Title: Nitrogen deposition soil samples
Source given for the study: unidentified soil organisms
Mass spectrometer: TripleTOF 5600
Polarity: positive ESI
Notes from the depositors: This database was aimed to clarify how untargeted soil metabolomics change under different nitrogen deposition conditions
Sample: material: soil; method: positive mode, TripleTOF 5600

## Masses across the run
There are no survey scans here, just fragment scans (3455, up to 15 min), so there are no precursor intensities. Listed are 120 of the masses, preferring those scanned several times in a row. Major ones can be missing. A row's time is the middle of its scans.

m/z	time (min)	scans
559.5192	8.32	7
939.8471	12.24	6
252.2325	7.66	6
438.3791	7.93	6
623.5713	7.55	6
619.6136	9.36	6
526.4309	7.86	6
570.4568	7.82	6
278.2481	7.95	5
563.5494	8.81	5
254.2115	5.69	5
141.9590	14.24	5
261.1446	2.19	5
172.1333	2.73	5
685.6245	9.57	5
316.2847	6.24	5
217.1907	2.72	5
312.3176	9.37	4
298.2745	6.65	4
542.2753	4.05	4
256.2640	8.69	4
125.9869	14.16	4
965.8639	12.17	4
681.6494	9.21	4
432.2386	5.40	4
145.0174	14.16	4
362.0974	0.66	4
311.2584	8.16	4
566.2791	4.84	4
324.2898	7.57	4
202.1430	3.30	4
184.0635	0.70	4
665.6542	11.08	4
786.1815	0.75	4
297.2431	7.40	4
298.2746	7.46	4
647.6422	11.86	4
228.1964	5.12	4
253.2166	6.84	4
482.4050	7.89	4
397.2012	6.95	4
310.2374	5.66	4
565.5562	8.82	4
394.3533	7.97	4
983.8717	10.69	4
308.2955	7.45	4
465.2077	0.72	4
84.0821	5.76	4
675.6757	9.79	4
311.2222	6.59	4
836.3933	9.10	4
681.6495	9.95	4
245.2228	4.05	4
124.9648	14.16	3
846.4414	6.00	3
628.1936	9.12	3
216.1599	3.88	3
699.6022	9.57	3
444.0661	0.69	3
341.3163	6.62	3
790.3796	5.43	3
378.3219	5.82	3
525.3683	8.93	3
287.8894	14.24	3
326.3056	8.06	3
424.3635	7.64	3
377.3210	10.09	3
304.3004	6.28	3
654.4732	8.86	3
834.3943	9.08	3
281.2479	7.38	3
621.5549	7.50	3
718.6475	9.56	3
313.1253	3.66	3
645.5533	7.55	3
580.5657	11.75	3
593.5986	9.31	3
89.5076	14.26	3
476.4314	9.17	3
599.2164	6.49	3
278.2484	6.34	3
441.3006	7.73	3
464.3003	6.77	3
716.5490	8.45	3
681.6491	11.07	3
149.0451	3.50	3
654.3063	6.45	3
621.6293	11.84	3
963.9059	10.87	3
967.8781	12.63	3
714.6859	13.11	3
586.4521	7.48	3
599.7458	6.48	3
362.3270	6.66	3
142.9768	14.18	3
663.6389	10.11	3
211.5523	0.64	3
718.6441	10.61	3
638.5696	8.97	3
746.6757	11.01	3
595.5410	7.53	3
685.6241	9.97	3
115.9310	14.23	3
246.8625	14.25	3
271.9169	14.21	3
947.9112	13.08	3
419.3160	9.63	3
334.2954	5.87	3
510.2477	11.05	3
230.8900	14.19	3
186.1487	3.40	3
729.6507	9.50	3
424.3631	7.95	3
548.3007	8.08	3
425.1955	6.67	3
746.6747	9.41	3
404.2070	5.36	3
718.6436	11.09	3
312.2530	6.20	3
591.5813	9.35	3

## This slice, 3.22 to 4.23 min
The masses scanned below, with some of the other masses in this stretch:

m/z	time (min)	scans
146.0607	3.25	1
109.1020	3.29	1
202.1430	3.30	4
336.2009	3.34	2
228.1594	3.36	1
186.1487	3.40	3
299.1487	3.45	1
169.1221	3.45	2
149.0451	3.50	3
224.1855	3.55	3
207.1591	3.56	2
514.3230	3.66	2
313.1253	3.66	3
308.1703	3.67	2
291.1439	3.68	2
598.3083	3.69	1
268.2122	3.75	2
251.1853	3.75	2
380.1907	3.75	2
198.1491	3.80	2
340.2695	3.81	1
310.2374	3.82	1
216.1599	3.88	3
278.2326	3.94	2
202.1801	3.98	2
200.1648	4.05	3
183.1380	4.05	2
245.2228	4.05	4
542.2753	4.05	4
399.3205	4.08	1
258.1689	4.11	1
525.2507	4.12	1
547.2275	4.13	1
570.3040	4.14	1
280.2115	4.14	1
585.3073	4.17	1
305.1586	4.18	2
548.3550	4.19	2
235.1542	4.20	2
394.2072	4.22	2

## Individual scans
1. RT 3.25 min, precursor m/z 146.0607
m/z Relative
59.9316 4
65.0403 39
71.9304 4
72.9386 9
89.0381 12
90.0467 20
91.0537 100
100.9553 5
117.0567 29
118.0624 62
Peaks explained: 91.0537 C7H7+, 89.0381 C7H5+. The ion is C9H8NO+.

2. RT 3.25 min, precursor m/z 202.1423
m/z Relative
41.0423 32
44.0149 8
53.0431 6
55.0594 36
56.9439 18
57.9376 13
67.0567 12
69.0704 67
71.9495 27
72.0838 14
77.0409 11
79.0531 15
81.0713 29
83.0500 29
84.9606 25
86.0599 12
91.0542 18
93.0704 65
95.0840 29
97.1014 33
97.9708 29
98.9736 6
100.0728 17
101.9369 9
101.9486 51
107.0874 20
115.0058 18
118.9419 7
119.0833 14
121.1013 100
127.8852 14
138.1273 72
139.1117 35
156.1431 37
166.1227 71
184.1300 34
Assigned product ions: 138.1273 C9H16N+, 121.1013 C9H13+. Likely formula C10H19NO3 ([M+H]+, ion C10H20NO3+). Class: Fatty Acyls.
Ranked candidates for C10H19NO3 [M+H]+: 0.43 10-amino-10-oxodecanoic acid, NC(=O)CCCCCCCCC(=O)O | 0.57 not listed

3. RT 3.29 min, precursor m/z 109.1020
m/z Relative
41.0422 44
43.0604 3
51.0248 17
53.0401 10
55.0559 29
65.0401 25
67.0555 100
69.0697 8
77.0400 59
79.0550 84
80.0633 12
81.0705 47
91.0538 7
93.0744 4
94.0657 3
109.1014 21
Assigned product ions: 79.0550 C6H7+, 67.0555 C5H7+. The ion is C8H13+.

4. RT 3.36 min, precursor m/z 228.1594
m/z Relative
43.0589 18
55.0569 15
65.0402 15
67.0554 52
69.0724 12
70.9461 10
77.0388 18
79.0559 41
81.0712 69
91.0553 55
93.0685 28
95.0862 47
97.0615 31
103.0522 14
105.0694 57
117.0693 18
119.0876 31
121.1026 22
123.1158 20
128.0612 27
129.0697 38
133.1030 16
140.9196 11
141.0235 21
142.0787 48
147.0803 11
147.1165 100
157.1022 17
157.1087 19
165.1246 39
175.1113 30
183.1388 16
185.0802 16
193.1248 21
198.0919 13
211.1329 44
Assigned ions: 147.1165 C11H15+, 105.0694 C8H9+, 91.0553 C7H7+, 81.0712 C6H9+. The ion is C12H22NO3+.

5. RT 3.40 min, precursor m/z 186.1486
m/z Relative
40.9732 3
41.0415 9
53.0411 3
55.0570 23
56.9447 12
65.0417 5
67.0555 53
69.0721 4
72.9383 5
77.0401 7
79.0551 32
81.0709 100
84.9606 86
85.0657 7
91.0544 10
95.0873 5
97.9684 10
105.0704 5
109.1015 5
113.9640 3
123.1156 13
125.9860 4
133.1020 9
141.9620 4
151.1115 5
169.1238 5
Peaks explained: 133.1020 C10H13+, 123.1156 C9H15+, 91.0544 C7H7+, 81.0709 C6H9+, 79.0551 C6H7+, 67.0555 C5H7+. The ion is C10H20NO2+.

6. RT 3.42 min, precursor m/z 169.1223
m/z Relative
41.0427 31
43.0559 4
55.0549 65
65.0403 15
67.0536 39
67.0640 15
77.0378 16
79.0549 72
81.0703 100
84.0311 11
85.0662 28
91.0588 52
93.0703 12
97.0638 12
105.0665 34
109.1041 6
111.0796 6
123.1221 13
Fragments: 81.0703 C6H9+, 79.0549 C6H7+. The ion is C10H17O2+.

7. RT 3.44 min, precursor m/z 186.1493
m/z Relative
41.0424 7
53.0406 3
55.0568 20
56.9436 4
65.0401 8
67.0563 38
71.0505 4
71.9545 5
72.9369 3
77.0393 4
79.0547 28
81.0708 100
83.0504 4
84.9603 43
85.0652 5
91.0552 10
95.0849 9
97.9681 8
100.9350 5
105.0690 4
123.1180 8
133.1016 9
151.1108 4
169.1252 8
Assigned product ions: 133.1016 C10H13+, 91.0552 C7H7+, 81.0708 C6H9+, 79.0547 C6H7+. The ion is C10H20NO2+.

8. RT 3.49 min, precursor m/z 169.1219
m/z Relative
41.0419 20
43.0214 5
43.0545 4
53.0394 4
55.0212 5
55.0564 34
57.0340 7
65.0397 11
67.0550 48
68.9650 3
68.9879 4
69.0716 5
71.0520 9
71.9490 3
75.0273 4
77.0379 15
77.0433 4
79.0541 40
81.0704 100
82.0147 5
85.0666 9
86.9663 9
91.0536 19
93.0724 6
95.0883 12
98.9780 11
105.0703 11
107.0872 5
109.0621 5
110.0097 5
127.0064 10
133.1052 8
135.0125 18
Assigned product ions: 81.0704 C6H9+, 67.0550 C5H7+. The ion is C10H17O2+.

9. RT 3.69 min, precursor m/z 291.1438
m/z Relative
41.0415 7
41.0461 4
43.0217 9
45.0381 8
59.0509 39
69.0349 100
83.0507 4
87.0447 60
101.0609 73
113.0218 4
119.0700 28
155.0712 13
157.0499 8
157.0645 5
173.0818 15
Assigned product ions: 119.0700 C5H11O3+, 101.0609 C5H9O2+, 87.0447 C4H7O2+, 69.0349 C4H5O+. [M+H]+ of C13H22O7; best candidate, uncertain: COC(=O)CC(C)OC(=O)CC(C)OC(=O)CC(C)O.
Ranked candidates for C13H22O7 [M+H]+: 0.53 COC(=O)CC(C)OC(=O)CC(C)OC(=O)CC(C)O | 0.04 3-[3-(4-hydroxybutanoyloxy)pentanoyloxy]butanoic acid, CCC(CC(=O)OC(C)CC(=O)O)OC(=O)CCCO | 0.43 not listed

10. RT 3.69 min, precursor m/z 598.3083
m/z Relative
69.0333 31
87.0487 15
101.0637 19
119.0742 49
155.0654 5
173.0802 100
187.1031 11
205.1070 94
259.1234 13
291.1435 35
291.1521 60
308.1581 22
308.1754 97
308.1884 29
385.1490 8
Elutes with scan 9, and the two masses fit one molecule, C13H22O7, as [M+H]+ there and [2M+NH4]+ here. The ion is then C26H48NO14+.

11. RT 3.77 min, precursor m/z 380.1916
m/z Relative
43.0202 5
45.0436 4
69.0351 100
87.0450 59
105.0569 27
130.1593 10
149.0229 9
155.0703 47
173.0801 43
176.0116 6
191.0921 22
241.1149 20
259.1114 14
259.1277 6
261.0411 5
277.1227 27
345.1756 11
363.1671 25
Assigned ions: 363.1671 C16H27O9+, 191.0921 C8H15O5+, 173.0801 C8H13O4+, 155.0703 C8H11O3+, 87.0450 C4H7O2+, 69.0351 C4H5O+. The ion is C16H30NO9+.

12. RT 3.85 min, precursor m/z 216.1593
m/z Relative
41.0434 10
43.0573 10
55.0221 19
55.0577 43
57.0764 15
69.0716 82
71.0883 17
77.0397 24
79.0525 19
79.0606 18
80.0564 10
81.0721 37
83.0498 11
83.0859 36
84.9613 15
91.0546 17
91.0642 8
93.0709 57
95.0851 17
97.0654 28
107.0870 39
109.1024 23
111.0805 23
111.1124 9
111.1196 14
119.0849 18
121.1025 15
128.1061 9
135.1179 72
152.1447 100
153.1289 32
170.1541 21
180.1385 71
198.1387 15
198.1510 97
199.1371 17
Fragment formulas: 198.1510 C11H20NO2+, 180.1385 C11H18NO+, 152.1447 C10H18N+, 135.1179 C10H15+. Likely formula C11H21NO3 ([M+H]+, ion C11H22NO3+).
Ranked candidates for C11H21NO3 [M+H]+: 0.18 11-amino-11-oxoundecanoic acid, NC(=O)CCCCCCCCCC(=O)O (in silico) | 0.82 not listed

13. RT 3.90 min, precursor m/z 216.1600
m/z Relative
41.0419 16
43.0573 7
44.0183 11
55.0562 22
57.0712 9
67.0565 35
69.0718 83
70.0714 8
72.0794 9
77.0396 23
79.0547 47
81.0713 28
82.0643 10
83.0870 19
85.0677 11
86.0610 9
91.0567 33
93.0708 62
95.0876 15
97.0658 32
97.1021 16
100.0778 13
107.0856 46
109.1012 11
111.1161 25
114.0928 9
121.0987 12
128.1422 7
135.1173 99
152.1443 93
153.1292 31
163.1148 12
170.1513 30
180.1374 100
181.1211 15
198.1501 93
Fragment formulas: 180.1374 C11H18NO+, 152.1443 C10H18N+, 135.1173 C10H15+. Likely formula C11H21NO3 ([M+H]+, ion C11H22NO3+).
Ranked candidates for C11H21NO3 [M+H]+: 0.19 11-amino-11-oxoundecanoic acid, NC(=O)CCCCCCCCCC(=O)O (in silico) | 0.03 11-amino-2-oxoundecanoic acid, NCCCCCCCCCC(=O)C(=O)O | 0.78 not listed

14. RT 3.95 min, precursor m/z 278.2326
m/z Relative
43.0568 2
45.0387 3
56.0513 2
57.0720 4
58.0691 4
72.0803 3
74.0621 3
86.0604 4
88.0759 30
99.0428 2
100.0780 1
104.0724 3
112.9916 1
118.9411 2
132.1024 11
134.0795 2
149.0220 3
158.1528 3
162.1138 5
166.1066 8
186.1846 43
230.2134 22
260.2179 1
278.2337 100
Peaks explained: 230.2134 C13H28NO2+, 186.1846 C11H24NO+, 88.0759 C4H10NO+. Likely formula C14H31NO4 ([M+H]+, ion C14H32NO4+). Class: Organonitrogen compounds.
Ranked candidates for C14H31NO4 [M+H]+: 0.18 CCCCCCCC[N+]([O-])(CCO)CCOCCO (in silico) | 0.04 3-[2,3-dihydroxypropyl(octyl)amino]propane-1,2-diol, CCCCCCCCN(CC(O)CO)CC(O)CO | 0.78 not listed

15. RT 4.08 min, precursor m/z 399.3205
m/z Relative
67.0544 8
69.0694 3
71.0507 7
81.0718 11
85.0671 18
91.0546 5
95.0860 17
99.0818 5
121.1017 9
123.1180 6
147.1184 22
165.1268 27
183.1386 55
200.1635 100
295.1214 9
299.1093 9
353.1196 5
Peaks explained: 200.1635 C11H22NO2+, 183.1386 C11H19O2+, 165.1268 C11H17O+. The ion is C22H43N2O4+.

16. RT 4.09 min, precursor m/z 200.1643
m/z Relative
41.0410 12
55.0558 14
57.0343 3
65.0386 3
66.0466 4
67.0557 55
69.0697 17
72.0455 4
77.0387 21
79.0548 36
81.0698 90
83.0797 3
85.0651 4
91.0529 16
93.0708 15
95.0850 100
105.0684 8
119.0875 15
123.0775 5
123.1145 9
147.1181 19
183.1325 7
Assigned product ions: 95.0850 C7H11+, 81.0698 C6H9+, 79.0548 C6H7+, 67.0557 C5H7+. The ion is C11H22NO2+.

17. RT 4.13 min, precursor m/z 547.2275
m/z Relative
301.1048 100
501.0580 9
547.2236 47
Best ion formula, uncertain: C30H36NaO8+. Another ion of the same compound would help confirm this.

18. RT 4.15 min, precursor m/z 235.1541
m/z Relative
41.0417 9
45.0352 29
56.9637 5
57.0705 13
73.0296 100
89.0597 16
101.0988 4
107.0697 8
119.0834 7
Fragments: 107.0697 C4H11O3+, 89.0597 C4H9O2+, 73.0296 C3H5O2+, 57.0705 C4H9+. Likely formula C11H22O5 ([M+H]+, ion C11H23O5+).
Ranked candidates for C11H22O5 [M+H]+: 0.20 2-[2-(2-butoxyethoxy)ethoxy]ethyl formate, CCCCOCCOCCOCCOC=O | 0.80 not listed

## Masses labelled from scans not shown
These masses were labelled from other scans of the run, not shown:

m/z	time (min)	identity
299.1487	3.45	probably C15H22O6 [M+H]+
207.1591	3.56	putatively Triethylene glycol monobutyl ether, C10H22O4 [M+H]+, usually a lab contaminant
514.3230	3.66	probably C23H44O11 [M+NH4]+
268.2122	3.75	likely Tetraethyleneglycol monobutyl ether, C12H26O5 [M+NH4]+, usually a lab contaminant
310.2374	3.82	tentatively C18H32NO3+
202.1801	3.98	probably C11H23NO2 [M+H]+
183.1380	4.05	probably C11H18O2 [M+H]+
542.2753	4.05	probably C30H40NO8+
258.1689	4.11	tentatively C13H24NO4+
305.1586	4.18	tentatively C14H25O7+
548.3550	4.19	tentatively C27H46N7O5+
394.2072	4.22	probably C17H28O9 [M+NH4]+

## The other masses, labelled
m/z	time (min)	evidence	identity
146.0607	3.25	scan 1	C9H8NO+
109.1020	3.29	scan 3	C8H13+
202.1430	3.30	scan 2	probably C10H19NO3 [M+H]+
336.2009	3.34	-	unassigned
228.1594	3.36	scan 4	C12H22NO3+
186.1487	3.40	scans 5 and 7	C10H20NO2+
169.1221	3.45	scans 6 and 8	C10H17O2+
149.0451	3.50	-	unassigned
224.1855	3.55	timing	probably [M+NH4]+ of the molecule that gives 207.1591 (putatively Triethylene glycol monobutyl ether), usually a lab contaminant
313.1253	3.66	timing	probably [M+Na]+ of the molecule that gives 291.1439 (tentatively COC(=O)CC(C)OC(=O)CC(C)OC(=O)CC(C)O)
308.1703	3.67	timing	probably [M+NH4]+ of the molecule that gives 291.1439 (tentatively COC(=O)CC(C)OC(=O)CC(C)OC(=O)CC(C)O)
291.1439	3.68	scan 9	tentatively COC(=O)CC(C)OC(=O)CC(C)OC(=O)CC(C)O, C13H22O7 [M+H]+
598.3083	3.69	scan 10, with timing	probably [2M+NH4]+ of the molecule that gives 291.1439 (tentatively COC(=O)CC(C)OC(=O)CC(C)OC(=O)CC(C)O)
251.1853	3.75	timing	probably [M+H]+ of the molecule that gives 268.2122 (likely Tetraethyleneglycol monobutyl ether), usually a lab contaminant
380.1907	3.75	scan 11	C16H30NO9+
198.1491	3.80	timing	probably [M+H-H2O]+ of the molecule that gives 216.1599 (C11H21NO3)
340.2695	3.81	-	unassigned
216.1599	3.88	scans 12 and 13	probably C11H21NO3 [M+H]+
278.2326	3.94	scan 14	probably C14H31NO4 [M+H]+
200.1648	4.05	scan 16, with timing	probably [M+NH4]+ of the molecule that gives 183.1380 (C11H18O2)
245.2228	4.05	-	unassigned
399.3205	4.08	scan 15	C22H43N2O4+
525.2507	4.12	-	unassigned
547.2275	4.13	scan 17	tentatively C30H36NaO8+
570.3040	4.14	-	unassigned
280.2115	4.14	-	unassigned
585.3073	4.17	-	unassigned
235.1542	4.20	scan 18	probably C11H22O5 [M+H]+

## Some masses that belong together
- At 3.56 min, 2 masses probably come from one molecule, putatively Triethylene glycol monobutyl ether (C10H22O4), usually a lab contaminant: 207.1591 [M+H]+ and 224.1855 [M+NH4]+.
- At 3.68 min, 4 masses probably come from one molecule, tentatively COC(=O)CC(C)OC(=O)CC(C)OC(=O)CC(C)O (C13H22O7): 291.1439 [M+H]+, 313.1253 [M+Na]+, 308.1703 [M+NH4]+ and 598.3083 [2M+NH4]+.
- At 3.75 min, 2 masses probably come from one molecule, likely Tetraethyleneglycol monobutyl ether (C12H26O5), usually a lab contaminant: 268.2122 [M+NH4]+ and 251.1853 [M+H]+.
- At 3.88 min, 2 masses probably come from one molecule, C11H21NO3: 216.1599 [M+H]+ and 198.1491 [M+H-H2O]+.
- At 4.05 min, 2 masses probably come from one molecule, C11H18O2: 183.1380 [M+H]+ and 200.1648 [M+NH4]+.